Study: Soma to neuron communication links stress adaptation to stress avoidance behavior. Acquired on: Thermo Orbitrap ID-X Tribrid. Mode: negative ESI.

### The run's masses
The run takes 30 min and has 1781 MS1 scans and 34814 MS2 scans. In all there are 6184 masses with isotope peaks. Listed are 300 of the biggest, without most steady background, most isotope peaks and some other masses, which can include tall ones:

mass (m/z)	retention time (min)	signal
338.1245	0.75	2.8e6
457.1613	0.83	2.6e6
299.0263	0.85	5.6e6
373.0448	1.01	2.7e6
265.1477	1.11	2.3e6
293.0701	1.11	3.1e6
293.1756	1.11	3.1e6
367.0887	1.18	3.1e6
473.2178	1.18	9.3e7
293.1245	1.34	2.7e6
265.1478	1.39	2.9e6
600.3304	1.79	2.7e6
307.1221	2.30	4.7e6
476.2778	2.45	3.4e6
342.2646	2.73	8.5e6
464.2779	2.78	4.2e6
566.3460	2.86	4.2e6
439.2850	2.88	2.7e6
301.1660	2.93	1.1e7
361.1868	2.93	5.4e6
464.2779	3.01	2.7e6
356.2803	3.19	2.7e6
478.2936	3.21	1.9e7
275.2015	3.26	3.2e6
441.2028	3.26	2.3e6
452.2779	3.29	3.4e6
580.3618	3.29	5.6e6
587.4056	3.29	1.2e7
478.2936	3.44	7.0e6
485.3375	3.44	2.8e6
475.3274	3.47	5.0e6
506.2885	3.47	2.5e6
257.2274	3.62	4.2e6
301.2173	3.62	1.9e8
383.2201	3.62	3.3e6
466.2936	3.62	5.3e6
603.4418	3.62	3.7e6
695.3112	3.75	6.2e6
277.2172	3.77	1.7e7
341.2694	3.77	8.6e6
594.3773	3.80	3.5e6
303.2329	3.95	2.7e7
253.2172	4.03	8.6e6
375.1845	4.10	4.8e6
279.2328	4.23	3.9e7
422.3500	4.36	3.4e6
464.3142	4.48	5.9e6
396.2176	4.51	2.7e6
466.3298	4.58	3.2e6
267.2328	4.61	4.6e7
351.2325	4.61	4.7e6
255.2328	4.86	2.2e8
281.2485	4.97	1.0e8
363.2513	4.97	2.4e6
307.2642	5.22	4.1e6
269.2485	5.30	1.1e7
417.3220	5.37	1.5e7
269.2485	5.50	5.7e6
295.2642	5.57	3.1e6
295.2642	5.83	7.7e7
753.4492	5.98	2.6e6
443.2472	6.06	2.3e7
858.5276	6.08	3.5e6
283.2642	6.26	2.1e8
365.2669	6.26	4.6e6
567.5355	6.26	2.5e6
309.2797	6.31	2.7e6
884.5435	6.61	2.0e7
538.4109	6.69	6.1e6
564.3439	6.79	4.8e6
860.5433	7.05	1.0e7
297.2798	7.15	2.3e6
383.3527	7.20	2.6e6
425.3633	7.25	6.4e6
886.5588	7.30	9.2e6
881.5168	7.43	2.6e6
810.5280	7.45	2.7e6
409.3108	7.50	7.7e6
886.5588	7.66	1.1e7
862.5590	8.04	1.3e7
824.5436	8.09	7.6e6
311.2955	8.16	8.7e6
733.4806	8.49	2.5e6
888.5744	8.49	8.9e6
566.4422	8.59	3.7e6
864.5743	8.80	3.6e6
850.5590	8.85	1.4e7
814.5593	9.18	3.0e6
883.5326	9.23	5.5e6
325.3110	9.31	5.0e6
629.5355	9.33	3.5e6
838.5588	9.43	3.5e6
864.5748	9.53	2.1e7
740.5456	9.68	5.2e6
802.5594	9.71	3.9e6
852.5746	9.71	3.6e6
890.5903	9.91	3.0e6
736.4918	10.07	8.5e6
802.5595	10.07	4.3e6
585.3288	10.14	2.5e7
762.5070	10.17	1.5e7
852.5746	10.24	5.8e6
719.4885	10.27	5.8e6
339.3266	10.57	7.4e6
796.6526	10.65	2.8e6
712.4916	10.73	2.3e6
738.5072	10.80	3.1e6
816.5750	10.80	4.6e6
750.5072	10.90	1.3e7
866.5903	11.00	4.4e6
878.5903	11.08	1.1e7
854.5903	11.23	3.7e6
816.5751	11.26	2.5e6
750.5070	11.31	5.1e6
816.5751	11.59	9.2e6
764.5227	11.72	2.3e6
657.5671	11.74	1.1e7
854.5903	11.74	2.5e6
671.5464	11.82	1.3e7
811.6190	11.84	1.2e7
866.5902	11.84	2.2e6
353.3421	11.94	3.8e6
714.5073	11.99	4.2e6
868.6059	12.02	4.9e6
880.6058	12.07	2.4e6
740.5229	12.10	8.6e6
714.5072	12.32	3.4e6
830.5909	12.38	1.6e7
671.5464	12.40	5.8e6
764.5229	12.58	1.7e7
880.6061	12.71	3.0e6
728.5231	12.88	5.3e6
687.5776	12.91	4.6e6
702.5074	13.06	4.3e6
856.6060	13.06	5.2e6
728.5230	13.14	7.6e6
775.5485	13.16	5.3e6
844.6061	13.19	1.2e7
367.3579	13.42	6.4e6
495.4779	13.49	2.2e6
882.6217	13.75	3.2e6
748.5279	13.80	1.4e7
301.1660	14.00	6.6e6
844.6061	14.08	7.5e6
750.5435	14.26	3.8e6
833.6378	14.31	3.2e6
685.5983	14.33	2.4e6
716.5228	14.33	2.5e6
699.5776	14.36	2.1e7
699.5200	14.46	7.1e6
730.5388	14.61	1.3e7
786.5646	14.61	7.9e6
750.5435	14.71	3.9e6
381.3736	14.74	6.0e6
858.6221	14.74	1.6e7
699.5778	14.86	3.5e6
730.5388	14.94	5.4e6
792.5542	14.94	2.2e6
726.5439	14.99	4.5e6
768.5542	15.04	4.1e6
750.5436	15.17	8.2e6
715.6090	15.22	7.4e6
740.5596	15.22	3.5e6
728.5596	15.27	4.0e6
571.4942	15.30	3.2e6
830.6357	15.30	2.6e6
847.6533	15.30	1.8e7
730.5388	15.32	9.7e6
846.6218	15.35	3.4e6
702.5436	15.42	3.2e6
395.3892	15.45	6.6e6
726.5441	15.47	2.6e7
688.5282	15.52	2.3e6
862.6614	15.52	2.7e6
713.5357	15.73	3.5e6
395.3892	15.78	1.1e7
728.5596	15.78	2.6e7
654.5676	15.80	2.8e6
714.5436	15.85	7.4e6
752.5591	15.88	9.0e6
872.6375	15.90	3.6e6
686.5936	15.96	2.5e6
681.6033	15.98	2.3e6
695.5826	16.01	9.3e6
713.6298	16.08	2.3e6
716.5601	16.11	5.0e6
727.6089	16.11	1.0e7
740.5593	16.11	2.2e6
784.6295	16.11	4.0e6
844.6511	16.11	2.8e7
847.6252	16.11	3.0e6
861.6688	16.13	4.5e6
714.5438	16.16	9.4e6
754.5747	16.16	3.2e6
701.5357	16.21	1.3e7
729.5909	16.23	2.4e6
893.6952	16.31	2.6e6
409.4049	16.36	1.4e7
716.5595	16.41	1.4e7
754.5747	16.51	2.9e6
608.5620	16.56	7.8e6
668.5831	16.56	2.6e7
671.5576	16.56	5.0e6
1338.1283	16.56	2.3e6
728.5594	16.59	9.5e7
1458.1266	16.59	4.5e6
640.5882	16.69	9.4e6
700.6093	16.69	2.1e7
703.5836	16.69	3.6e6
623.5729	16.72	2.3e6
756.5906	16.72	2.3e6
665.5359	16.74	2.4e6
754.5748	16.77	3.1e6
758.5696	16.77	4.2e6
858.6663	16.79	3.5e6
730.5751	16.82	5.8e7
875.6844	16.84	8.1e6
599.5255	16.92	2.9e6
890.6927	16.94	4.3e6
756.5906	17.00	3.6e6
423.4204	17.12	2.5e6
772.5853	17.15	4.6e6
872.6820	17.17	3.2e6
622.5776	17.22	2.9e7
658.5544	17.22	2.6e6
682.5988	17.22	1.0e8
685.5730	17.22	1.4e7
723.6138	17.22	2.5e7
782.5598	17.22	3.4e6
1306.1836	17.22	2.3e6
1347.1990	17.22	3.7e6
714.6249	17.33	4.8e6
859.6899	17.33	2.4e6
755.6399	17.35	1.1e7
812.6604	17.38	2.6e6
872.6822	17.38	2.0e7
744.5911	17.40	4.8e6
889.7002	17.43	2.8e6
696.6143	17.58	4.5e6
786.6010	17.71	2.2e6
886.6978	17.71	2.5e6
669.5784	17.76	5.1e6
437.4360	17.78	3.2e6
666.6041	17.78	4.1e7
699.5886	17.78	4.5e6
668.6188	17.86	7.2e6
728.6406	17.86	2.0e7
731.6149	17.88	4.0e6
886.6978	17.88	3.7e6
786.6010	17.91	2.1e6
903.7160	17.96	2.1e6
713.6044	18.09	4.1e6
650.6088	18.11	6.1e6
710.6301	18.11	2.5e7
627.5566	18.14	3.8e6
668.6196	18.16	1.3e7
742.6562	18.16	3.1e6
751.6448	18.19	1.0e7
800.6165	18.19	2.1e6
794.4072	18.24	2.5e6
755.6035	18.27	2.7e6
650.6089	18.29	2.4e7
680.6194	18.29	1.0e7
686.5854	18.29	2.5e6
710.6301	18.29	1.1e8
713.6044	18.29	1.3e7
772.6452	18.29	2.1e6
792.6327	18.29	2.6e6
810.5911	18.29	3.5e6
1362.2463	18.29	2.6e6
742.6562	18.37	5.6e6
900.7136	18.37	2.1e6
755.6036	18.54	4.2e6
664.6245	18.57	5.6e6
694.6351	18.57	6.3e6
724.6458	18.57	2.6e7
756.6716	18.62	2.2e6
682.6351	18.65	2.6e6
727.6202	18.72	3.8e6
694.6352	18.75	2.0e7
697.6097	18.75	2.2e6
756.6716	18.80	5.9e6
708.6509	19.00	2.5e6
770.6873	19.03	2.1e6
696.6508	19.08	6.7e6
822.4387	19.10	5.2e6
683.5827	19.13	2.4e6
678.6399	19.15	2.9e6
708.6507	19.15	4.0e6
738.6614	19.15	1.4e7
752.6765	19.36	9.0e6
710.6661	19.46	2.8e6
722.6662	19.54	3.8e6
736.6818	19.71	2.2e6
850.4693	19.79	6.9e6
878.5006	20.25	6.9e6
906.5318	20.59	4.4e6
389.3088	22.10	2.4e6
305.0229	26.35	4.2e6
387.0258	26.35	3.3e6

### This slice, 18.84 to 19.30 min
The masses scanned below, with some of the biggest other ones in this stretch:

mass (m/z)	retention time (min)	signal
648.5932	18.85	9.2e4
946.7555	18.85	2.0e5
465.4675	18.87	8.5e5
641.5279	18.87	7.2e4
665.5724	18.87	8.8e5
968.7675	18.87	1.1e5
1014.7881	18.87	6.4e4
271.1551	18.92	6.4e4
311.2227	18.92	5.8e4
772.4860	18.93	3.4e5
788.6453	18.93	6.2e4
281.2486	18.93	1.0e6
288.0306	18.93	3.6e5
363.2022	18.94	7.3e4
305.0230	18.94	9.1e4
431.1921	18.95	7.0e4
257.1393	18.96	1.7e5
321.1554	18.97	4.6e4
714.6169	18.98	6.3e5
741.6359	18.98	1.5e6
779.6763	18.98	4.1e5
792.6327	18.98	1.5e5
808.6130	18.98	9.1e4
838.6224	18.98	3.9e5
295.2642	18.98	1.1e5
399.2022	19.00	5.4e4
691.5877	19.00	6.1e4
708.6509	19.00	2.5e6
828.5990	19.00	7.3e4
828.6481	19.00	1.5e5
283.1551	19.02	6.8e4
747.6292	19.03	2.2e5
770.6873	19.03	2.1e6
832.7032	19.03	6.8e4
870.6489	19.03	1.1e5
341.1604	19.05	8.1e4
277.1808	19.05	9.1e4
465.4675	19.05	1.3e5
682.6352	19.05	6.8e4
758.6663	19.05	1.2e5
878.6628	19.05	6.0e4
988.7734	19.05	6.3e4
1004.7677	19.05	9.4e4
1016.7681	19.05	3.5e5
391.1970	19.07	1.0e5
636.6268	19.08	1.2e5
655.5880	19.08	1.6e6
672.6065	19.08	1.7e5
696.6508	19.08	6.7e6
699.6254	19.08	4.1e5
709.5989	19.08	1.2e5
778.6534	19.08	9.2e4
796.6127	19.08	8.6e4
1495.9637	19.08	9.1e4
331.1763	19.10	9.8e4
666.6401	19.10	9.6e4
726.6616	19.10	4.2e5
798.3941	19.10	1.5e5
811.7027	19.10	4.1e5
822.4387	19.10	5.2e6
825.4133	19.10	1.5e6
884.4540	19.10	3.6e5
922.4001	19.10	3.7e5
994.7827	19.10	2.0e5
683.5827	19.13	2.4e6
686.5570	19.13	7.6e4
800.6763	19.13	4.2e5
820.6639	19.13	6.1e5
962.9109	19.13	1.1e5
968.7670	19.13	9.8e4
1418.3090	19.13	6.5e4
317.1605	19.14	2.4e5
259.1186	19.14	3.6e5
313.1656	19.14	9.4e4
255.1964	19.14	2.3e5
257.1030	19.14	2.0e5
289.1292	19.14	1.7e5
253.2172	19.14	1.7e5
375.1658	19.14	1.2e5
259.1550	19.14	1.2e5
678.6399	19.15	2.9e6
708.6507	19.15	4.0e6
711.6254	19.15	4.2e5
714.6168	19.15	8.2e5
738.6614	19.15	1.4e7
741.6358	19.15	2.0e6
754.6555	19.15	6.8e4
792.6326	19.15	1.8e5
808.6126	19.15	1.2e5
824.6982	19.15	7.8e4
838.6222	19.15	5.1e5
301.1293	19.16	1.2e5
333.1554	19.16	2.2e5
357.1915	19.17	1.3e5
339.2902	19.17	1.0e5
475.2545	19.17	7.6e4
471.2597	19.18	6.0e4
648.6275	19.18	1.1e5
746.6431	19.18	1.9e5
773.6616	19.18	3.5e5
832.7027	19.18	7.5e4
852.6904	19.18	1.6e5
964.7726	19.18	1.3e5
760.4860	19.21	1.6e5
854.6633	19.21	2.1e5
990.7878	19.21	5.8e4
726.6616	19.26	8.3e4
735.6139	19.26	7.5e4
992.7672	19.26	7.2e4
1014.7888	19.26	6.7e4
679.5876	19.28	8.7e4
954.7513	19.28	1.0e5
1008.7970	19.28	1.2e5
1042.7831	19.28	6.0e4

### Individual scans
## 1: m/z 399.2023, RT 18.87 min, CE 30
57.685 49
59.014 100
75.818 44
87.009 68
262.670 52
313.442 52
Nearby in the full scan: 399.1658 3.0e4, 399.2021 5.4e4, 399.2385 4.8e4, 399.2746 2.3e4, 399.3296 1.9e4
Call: Ion formula probably C20H31O8-. Much of the strong signal is not assigned to this ion. The spectrum may be mixed.

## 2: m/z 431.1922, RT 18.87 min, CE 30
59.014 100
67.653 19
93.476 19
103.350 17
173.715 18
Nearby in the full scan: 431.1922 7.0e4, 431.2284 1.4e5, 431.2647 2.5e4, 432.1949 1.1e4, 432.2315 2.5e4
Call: Ion formula C20H31O10-; adduct and structure open. This scan alone may not settle the call. The spectrum may be mixed.
Assigned peaks: 59.014: C2H3O2-

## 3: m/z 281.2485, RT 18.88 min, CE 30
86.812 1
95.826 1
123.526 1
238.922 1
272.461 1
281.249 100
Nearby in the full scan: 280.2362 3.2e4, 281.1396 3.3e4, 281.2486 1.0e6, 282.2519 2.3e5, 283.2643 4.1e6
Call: Ion formula C18H33O2-; adduct and structure open. May be an in-source fragment.

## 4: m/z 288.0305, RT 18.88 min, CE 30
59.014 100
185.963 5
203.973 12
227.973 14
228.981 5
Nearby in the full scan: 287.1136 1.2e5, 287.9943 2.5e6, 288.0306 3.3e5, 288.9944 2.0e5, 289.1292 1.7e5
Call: Candidate ion formulas, none certain: C7H15NO7PS- 0.12. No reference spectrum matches. The spectrum may be mixed.

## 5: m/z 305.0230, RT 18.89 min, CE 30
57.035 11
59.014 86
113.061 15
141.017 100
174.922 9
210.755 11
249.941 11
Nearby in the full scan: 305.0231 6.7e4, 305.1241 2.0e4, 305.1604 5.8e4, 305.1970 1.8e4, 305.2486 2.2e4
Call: Reads as salt cluster ion (C8H12O8Na3-). The spectrum may be mixed.

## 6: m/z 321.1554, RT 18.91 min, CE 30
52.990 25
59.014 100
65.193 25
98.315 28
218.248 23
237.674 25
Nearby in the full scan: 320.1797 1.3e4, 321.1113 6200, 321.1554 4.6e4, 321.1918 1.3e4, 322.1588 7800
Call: Ion formula C14H25O8-; adduct and structure open. This scan alone may not settle the call. Much of the strong signal is not assigned to this ion.

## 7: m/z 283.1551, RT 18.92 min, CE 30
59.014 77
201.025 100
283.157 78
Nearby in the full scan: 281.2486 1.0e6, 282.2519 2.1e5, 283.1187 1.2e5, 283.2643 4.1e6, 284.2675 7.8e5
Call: Ion formula probably C15H23O5-. Another ion of the same compound would help confirm this. The spectrum may be mixed.

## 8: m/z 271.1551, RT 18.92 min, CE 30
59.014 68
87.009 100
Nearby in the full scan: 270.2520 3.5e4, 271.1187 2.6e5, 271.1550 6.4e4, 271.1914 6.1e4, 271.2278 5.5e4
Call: Ion formula probably C14H23O5-. The spectrum may be mixed.
Assigned peaks: 59.014: C2H3O2- | 87.009: C3H3O3- loss of C11H20O2

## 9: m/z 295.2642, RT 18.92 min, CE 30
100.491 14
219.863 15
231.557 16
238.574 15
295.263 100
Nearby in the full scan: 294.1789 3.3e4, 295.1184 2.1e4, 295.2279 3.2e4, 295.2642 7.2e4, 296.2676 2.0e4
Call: Ion formula probably C19H35O2-. This scan alone may not settle the call. The spectrum may be mixed.

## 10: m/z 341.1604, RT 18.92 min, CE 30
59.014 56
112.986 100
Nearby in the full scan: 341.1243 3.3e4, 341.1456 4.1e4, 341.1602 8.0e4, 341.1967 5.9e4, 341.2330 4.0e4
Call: Ion formula probably C17H25O7-. This scan alone may not settle the call. The spectrum may be mixed.

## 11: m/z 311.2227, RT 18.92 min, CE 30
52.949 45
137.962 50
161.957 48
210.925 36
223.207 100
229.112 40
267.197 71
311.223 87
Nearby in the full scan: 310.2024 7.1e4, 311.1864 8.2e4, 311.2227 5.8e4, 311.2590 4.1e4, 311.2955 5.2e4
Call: Ion formula probably C18H31O4-. The spectrum may be mixed.

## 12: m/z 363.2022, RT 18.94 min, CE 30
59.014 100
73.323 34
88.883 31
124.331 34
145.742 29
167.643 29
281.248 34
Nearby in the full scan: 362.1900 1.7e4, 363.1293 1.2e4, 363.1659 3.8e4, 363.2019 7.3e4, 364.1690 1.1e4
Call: Ion formula probably C17H31O8-. This scan alone may not settle the call. Much of the strong signal is not assigned to this ion. The spectrum may be mixed.

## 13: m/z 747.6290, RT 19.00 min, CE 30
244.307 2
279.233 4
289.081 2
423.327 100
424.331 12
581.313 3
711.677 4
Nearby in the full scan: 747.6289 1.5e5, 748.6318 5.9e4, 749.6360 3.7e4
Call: Candidate ion formulas, none certain: C50H83O4- 0.72. The first would be C50H84O4 as [M-H]-. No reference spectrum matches.

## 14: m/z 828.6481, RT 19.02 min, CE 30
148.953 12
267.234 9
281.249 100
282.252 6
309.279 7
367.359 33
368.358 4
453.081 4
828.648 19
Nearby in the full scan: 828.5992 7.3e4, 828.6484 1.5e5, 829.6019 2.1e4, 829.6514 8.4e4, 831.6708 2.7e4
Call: C47H91NO8P-; most likely C47H92NO8P as [M-H]-. No structure assigned.
Assigned peaks: 281.249: C18H33O2- | 309.279: C20H37O2- | 367.359: C24H47O2- | 828.648: precursor

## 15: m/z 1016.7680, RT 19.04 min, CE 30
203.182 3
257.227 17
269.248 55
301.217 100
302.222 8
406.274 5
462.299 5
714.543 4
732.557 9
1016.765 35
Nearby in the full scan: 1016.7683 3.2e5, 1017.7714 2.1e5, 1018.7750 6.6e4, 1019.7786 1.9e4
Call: C60H107NO9P-; most likely C60H108NO9P as [M-H]-. No structure assigned.
Possible structures for C60H108NO9P [M-H]- (probability): CCC=CCC=CCC=CCC=CCC=CCCCC(=O)OC(COC(=O)CCCCCCCCCCCCCCCC)COP(=O)(O)OCCNC(=O)CCCCCCCCCCCCCCCCC: 50% | CCC=CCC=CCC=CCC=CCC=CCCCC(=O)OCC(COP(=O)(O)OCCNC(=O)CCCCCCCCCCCCCCCCC)OC(=O)CCCCCCCCCCCCCCCC: 15% | none of these: 35%
Assigned peaks: 257.227: C19H29- | 269.248: C17H33O2- | 301.217: C20H29O2- | 406.274: C27H36NO2- | 462.299: C23H45NO6P- | 714.543: C40H77NO7P- | 732.557: C40H79NO8P- | 1016.765: precursor

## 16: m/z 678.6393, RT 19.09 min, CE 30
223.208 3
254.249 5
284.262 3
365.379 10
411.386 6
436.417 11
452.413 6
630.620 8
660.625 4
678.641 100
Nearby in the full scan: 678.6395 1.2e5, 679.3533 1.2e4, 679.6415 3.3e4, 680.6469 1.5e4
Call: C43H84NO4-; most likely C43H85NO4 as [M-H]-. No structure assigned.
Assigned peaks: 254.249: C16H32NO- | 365.379: C25H49O- | 436.417: C28H54NO2- | 630.620: C42H80NO2- loss of CH4O2 | 678.641: precursor

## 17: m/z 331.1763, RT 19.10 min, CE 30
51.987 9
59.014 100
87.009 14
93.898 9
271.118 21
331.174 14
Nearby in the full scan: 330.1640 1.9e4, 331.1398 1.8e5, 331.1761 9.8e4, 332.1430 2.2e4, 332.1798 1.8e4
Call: Ion formula C16H27O7-; adduct and structure open.
Assigned peaks: 59.014: C2H3O2- | 87.009: C3H3O3- | 271.118: C13H19O6- loss of C3H8O | 331.174: precursor

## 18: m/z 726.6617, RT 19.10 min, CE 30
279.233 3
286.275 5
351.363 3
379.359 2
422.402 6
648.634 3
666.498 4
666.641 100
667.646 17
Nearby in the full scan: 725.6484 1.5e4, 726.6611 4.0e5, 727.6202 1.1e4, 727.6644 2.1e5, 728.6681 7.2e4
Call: C44H88NO6-; most likely C42H85NO4 as [M+CH3COO]-. No structure assigned. Class: Sphingolipids.
Assigned peaks: 286.275: C17H36NO2- | 666.641: C42H84NO4- loss of C2H4O2

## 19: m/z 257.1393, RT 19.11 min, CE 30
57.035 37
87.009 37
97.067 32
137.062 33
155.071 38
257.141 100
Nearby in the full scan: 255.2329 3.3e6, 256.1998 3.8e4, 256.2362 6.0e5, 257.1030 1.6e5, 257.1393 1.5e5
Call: Ion formula C13H21O5-; adduct and structure open.
Possible structures for C13H22O5 [M-H]- (probability): 3,7-dihydroxy-4,8-dimethyl-5-oxoundec-10-enoic acid, C=CCC(C)C(O)CC(=O)C(C)C(O)CC(=O)O: 9% | O=C(O)C1CCC(O)(COCC2CCCO2)CC1: 8% | none of these: 83%
Assigned peaks: 57.035: C3H5O- | 87.009: C3H3O3- loss of C10H18O2 | 97.067: C6H9O- loss of C7H12O4 | 155.071: C8H11O3- loss of C5H10O2 | 257.141: precursor

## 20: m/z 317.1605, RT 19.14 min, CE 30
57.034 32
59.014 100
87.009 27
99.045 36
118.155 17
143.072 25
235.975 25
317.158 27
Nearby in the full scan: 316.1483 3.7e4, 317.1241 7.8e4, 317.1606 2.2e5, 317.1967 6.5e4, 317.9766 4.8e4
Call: Ion formula C15H25O7-; adduct and structure open.
Assigned peaks: 57.034: C3H5O- | 59.014: C2H3O2- | 87.009: C3H3O3- | 99.045: C5H7O2- | 143.072: C7H11O3- loss of C8H14O4 | 317.158: precursor

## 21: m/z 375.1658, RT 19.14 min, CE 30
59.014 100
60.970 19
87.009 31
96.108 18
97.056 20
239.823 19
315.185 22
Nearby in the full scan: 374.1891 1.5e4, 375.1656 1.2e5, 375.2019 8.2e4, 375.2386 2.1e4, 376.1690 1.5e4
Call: Ion formula C17H27O9-; adduct and structure open. Another ion of the same compound would help confirm this.
Assigned peaks: 59.014: C2H3O2- | 87.009: C3H3O3-

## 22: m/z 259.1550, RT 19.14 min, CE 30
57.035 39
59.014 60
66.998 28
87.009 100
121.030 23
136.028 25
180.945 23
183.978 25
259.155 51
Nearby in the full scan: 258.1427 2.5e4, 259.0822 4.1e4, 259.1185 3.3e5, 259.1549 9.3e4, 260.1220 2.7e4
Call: Ion formula C13H23O5-; adduct and structure open.
Assigned peaks: 57.035: C3H5O- | 59.014: C2H3O2- | 87.009: C3H3O3- loss of C10H20O2 | 121.030: C7H5O2- | 259.155: precursor

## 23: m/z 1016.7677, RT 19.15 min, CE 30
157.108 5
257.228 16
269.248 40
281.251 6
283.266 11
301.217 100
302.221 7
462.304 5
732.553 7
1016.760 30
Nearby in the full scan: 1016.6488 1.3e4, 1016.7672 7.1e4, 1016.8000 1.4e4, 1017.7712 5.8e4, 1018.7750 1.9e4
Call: C60H107NO9P-; most likely C60H108NO9P as [M-H]-. No structure assigned.
Possible structures for C60H108NO9P [M-H]- (probability): CCC=CCC=CCC=CCC=CCC=CCCCC(=O)OC(COC(=O)CCCCCCCCCCCCCCCC)COP(=O)(O)OCCNC(=O)CCCCCCCCCCCCCCCCC: 50% | CCC=CCC=CCC=CCC=CCC=CCCCC(=O)OCC(COP(=O)(O)OCCNC(=O)CCCCCCCCCCCCCCCCC)OC(=O)CCCCCCCCCCCCCCCC: 15% | none of these: 35%
Assigned peaks: 257.228: C19H29- | 269.248: C17H33O2- | 301.217: C20H29O2- | 732.553: C40H79NO8P- | 1016.760: precursor

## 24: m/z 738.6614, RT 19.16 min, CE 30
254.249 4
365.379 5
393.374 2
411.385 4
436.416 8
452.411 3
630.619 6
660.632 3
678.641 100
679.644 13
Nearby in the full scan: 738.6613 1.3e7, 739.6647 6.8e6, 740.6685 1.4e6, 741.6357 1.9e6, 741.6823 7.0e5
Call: Ion formula C45H88NO6-; adduct and structure open. Class: Sphingolipids.
Assigned peaks: 365.379: C25H49O- | 436.416: C28H54NO2- | 630.619: C42H80NO2- loss of C3H8O4 | 678.641: C43H84NO4- loss of C2H4O2

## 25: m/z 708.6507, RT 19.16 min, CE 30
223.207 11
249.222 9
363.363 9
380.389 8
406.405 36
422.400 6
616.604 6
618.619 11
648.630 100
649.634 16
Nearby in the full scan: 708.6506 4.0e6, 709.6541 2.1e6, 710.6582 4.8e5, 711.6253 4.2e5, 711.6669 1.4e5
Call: C44H86NO5-; most likely C42H83NO3 as [M+CH3COO]-. No structure assigned.
Assigned peaks: 223.207: C15H27O- | 249.222: C17H29O- | 363.363: C25H47O- | 380.389: C25H50NO- | 406.405: C27H52NO- | 422.400: C27H52NO2- | 616.604: C41H78NO2- loss of C3H8O3 | 618.619: C41H80NO2- loss of C3H6O3 | 648.630: C42H82NO3- loss of C2H4O2

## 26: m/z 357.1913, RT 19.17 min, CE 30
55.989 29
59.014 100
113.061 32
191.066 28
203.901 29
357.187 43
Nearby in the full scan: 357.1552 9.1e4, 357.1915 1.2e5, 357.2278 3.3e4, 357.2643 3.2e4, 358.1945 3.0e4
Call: Ion formula probably C18H29O7-. The spectrum may be mixed.
Assigned peaks: 59.014: C2H3O2- | 113.061: C6H9O2-

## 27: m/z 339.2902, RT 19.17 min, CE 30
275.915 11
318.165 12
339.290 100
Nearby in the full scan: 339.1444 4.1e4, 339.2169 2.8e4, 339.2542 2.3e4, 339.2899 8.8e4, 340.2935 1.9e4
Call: Ion formula probably C21H39O3-. This scan alone may not settle the call. The spectrum may be mixed.

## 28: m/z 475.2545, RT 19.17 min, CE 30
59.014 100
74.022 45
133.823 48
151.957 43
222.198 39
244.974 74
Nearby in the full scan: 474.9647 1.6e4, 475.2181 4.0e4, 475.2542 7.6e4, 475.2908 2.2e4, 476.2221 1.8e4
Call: Ion formula probably C23H39O10-. This scan alone may not settle the call. Much of the strong signal is not assigned to this ion. The spectrum may be mixed.

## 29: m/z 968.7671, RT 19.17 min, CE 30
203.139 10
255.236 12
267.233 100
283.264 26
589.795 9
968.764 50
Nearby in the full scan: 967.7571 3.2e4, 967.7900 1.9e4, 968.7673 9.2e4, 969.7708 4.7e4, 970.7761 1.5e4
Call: Ion formula probably C56H107NO9P-. This scan alone may not settle the call.
Assigned peaks: 267.233: C17H31O2- | 283.264: C18H35O2- | 968.764: precursor

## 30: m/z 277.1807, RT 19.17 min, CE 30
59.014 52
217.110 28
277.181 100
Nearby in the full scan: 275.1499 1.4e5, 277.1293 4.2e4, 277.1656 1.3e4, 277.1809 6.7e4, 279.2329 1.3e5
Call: C17H25O3-; most likely C17H26O3 as [M-H]-. No structure assigned. This scan alone may not settle the call.
Assigned peaks: 59.014: C2H3O2- | 277.181: precursor

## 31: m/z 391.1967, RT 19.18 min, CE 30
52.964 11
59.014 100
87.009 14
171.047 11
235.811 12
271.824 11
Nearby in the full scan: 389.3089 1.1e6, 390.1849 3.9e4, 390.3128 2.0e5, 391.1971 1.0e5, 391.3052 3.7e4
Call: Ion formula probably C18H31O9-. This scan alone may not settle the call. The spectrum may be mixed.
Assigned peaks: 59.014: C2H3O2- | 87.009: C3H3O3-

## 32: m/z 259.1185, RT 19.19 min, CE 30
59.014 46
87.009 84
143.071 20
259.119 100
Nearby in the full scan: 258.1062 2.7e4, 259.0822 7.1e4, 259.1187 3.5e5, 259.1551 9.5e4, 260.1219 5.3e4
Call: Ion formula C12H19O6-; adduct and structure open.
Assigned peaks: 59.014: C2H3O2- | 87.009: C3H3O3- loss of C9H16O3 | 143.071: C7H11O3- loss of C5H8O3 | 259.119: precursor

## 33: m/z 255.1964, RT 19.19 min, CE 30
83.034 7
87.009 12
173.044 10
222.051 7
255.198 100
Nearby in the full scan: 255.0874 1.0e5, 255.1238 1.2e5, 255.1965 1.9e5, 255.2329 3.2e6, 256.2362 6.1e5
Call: Ion formula probably C15H27O3-. The spectrum may be mixed.

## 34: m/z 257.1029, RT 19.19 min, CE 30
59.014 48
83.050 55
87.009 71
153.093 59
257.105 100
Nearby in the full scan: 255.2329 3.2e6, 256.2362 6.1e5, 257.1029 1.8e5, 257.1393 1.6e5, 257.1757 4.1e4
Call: C12H17O6-; most likely C12H18O6 as [M-H]-. No structure assigned. The spectrum may be mixed.
Assigned peaks: 59.014: C2H3O2- loss of C10H14O4 | 83.050: C5H7O- loss of C7H10O5 | 87.009: C3H3O3- loss of C9H14O3 | 153.093: C9H13O2- loss of C3H4O4 | 257.105: precursor

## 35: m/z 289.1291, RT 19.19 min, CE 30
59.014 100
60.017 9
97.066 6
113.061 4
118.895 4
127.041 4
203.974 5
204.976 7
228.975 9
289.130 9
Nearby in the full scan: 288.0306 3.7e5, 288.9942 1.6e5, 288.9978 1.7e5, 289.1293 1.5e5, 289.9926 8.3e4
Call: Ion formula probably C13H21O7-. This scan alone may not settle the call. The spectrum may be mixed.
Assigned peaks: 59.014: C2H3O2- | 97.066: C6H9O- loss of C7H12O6 | 113.061: C6H9O2- loss of C7H12O5 | 289.130: precursor

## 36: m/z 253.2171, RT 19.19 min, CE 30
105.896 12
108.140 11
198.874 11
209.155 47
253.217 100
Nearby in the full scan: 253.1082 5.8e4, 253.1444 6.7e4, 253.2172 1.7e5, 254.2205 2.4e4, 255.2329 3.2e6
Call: Ion formula C16H29O2-; adduct and structure open. May be an in-source fragment.
Assigned peaks: 209.155: C13H21O2- loss of C3H8 | 253.217: precursor

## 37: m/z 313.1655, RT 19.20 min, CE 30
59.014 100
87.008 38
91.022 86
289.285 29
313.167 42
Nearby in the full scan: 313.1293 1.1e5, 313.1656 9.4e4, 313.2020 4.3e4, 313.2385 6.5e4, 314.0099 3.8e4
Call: Ion formula probably C16H25O6-. This scan alone may not settle the call. The spectrum may be mixed.
Assigned peaks: 59.014: C2H3O2- | 87.008: C3H3O3- | 313.167: precursor

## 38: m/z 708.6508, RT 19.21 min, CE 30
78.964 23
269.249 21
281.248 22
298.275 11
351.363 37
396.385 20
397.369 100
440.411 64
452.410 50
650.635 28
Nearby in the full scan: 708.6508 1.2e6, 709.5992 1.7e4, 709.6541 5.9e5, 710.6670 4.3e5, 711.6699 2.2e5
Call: C44H86NO5-; most likely C44H87NO5 as [M-H]-. No structure assigned.
Assigned peaks: 269.249: C17H33O2- | 281.248: C18H33O2- | 298.275: C18H36NO2- | 351.363: C24H47O- | 396.385: C25H50NO2- | 397.369: C25H49O3- | 440.411: C27H54NO3- | 452.410: C28H54NO3-

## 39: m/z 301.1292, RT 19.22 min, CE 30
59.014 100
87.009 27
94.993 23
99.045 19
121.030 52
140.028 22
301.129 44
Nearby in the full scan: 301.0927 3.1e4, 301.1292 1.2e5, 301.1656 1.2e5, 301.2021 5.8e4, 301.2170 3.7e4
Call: Ion formula probably C14H21O7-. The spectrum may be mixed.
Assigned peaks: 59.014: C2H3O2- | 87.009: C3H3O3- | 99.045: C5H7O2- | 121.030: C7H5O2- loss of C7H16O5 | 301.129: precursor

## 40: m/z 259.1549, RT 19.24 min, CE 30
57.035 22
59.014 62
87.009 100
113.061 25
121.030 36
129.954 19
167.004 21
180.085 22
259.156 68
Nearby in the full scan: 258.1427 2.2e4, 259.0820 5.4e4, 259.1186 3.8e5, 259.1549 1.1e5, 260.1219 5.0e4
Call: Ion formula C13H23O5-; adduct and structure open.
Assigned peaks: 57.035: C3H5O- | 59.014: C2H3O2- | 87.009: C3H3O3- loss of C10H20O2 | 113.061: C6H9O2- loss of C7H14O3 | 121.030: C7H5O2- | 259.156: precursor

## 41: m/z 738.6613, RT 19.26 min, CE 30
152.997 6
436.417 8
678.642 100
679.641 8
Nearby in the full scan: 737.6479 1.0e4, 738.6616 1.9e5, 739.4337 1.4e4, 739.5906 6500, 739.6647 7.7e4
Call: Ion formula C45H88NO6-; adduct and structure open.
Assigned peaks: 436.417: C28H54NO2- | 678.642: C43H84NO4- loss of C2H4O2

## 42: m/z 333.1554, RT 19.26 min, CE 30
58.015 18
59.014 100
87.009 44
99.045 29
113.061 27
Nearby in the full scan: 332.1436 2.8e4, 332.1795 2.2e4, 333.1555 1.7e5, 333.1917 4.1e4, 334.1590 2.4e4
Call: Ion formula probably C15H25O8-.
Assigned peaks: 59.014: C2H3O2- | 87.009: C3H3O3- | 99.045: C5H7O2- | 113.061: C6H9O2-

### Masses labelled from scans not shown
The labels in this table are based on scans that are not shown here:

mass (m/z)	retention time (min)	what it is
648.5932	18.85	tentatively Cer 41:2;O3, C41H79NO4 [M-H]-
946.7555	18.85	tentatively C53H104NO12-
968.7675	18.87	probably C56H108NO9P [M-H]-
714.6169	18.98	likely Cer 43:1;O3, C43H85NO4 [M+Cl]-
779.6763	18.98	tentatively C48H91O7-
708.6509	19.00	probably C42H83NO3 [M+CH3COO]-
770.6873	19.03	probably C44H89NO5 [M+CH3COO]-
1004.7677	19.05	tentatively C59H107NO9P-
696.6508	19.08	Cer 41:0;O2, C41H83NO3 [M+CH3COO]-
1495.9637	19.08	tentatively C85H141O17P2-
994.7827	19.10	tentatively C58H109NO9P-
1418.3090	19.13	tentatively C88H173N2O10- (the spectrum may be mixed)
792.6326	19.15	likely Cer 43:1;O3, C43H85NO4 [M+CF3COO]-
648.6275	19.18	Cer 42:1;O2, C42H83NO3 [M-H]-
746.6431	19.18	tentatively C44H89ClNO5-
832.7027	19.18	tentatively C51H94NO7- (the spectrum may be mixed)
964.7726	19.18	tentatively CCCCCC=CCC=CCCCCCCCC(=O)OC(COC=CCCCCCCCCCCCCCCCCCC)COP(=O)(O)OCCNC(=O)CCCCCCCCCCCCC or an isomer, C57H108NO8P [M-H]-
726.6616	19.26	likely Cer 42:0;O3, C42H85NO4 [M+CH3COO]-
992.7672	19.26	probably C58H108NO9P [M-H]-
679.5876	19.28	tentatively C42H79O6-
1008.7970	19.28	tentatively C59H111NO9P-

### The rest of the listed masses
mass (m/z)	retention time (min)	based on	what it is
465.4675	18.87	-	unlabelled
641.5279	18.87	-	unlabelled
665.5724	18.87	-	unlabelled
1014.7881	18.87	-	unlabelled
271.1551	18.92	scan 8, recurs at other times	tentatively C14H23O5- (the spectrum may be mixed) (perhaps background, or a peak's tail)
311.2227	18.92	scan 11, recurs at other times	tentatively C18H31O4- (the spectrum may be mixed) (perhaps background, or a peak's tail)
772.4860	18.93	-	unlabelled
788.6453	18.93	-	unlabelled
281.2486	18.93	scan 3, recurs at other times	probably C18H33O2- (perhaps background, or a peak's tail)
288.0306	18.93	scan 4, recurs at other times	unlabelled (perhaps background, or a peak's tail)
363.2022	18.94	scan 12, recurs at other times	tentatively C17H31O8- (the spectrum may be mixed) (perhaps background, or a peak's tail)
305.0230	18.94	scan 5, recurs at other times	probably a salt cluster ion (perhaps background, or a peak's tail)
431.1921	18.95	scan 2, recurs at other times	probably C20H31O10- (the spectrum may be mixed) (perhaps background, or a peak's tail)
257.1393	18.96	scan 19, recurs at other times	C13H21O5- (perhaps background, or a peak's tail)
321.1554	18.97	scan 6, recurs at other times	probably C14H25O8- (the spectrum may be mixed) (perhaps background, or a peak's tail)
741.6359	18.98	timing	probably [M+NO3]- of the molecule that gives 714.6169 (likely Cer 43:1;O3)
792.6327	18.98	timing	probably [M+CF3COO]- of the molecule that gives 714.6169 (likely Cer 43:1;O3)
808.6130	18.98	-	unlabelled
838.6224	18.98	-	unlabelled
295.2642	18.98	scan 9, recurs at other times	tentatively C19H35O2- (the spectrum may be mixed) (perhaps background, or a peak's tail)
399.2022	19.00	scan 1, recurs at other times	tentatively C20H31O8- (the spectrum may be mixed) (perhaps background, or a peak's tail)
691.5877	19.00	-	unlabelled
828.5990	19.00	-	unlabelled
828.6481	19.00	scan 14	probably C47H92NO8P [M-H]-
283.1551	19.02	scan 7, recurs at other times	tentatively C15H23O5- (the spectrum may be mixed) (perhaps background, or a peak's tail)
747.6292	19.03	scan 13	unlabelled
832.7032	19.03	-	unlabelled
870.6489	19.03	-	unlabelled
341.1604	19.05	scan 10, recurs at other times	tentatively C17H25O7- (the spectrum may be mixed) (perhaps background, or a peak's tail)
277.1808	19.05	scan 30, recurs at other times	probably C17H26O3 [M-H]- (perhaps background, or a peak's tail)
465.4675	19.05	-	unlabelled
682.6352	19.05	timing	probably [M+HCOO]- of the molecule that gives 696.6508 (Cer 41:0;O2)
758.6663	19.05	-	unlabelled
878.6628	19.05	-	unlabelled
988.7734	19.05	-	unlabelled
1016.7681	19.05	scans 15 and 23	probably C60H108NO9P [M-H]-
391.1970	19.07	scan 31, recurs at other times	tentatively C18H31O9- (the spectrum may be mixed) (perhaps background, or a peak's tail)
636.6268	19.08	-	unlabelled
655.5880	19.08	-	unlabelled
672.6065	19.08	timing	probably [M+Cl]- of the molecule that gives 696.6508 (Cer 41:0;O2)
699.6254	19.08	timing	probably [M+NO3]- of the molecule that gives 696.6508 (Cer 41:0;O2)
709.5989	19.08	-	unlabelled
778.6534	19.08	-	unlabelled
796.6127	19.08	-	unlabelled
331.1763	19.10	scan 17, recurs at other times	C16H27O7- (perhaps background, or a peak's tail)
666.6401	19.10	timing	probably [M-H]- of the molecule that gives 726.6616 (C42H85NO4)
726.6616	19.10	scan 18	probably C42H85NO4 [M+CH3COO]-
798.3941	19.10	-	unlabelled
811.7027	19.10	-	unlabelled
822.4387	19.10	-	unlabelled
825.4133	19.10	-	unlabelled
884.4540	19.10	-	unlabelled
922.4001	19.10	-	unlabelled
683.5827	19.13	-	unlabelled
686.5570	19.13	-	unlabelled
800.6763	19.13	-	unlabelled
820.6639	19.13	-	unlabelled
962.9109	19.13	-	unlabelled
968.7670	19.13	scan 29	tentatively C56H107NO9P-
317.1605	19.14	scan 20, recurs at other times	C15H25O7- (perhaps background, or a peak's tail)
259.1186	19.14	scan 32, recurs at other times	C12H19O6- (perhaps background, or a peak's tail)
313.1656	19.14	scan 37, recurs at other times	tentatively C16H25O6- (the spectrum may be mixed) (perhaps background, or a peak's tail)
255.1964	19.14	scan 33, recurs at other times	tentatively C15H27O3- (the spectrum may be mixed) (perhaps background, or a peak's tail)
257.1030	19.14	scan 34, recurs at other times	probably C12H18O6 [M-H]- (the spectrum may be mixed) (perhaps background, or a peak's tail)
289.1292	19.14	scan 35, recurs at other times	tentatively C13H21O7- (the spectrum may be mixed) (perhaps background, or a peak's tail)
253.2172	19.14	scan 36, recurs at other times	C16H29O2- (perhaps background, or a peak's tail)
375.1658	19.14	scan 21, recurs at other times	probably C17H27O9- (perhaps background, or a peak's tail)
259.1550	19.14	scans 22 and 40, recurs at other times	C13H23O5- (perhaps background, or a peak's tail)
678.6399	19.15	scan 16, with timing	probably [M-H]- of the molecule that gives 792.6326 (likely Cer 43:1;O3)
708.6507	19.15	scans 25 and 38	probably C42H83NO3 [M+CH3COO]-
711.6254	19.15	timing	probably [M+NO3]- of the molecule that gives 648.6275 (Cer 42:1;O2)
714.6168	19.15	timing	probably [M+Cl]- of the molecule that gives 792.6326 (likely Cer 43:1;O3)
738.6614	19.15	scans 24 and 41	C45H88NO6-
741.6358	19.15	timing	probably [M+NO3]- of the molecule that gives 792.6326 (likely Cer 43:1;O3)
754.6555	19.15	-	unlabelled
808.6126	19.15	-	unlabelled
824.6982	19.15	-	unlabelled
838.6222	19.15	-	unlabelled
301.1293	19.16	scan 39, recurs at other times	tentatively C14H21O7- (the spectrum may be mixed) (perhaps background, or a peak's tail)
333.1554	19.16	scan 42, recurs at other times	tentatively C15H25O8- (perhaps background, or a peak's tail)
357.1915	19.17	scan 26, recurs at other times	tentatively C18H29O7- (the spectrum may be mixed) (perhaps background, or a peak's tail)
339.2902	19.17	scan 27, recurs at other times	tentatively C21H39O3- (the spectrum may be mixed) (perhaps background, or a peak's tail)
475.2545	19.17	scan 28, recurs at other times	tentatively C23H39O10- (the spectrum may be mixed) (perhaps background, or a peak's tail)
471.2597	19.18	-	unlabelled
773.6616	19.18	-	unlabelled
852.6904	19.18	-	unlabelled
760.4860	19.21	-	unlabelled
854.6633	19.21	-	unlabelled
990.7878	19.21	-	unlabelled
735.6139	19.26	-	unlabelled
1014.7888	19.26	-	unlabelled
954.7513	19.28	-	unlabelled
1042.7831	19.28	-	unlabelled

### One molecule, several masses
- At 18.98 min, 3 masses probably come from one molecule, likely Cer 43:1;O3 (C43H85NO4): 714.6169 [M+Cl]-, 741.6359 [M+NO3]- and 792.6327 [M+CF3COO]-.
- At 19.08 min, 4 masses probably come from one molecule, Cer 41:0;O2 (C41H83NO3): 696.6508 [M+CH3COO]-, 682.6352 [M+HCOO]-, 672.6065 [M+Cl]- and 699.6254 [M+NO3]-.
- At 19.10 min, 2 masses probably come from one molecule, C42H85NO4: 726.6616 [M+CH3COO]- and 666.6401 [M-H]-.
- At 19.15 min, 4 masses probably come from one molecule, likely Cer 43:1;O3 (C43H85NO4): 792.6326 [M+CF3COO]-, 678.6399 [M-H]-, 714.6168 [M+Cl]- and 741.6358 [M+NO3]-.
- At 19.18 min, 2 masses probably come from one molecule, Cer 42:1;O2 (C42H83NO3): 648.6275 [M-H]- and 711.6254 [M+NO3]-.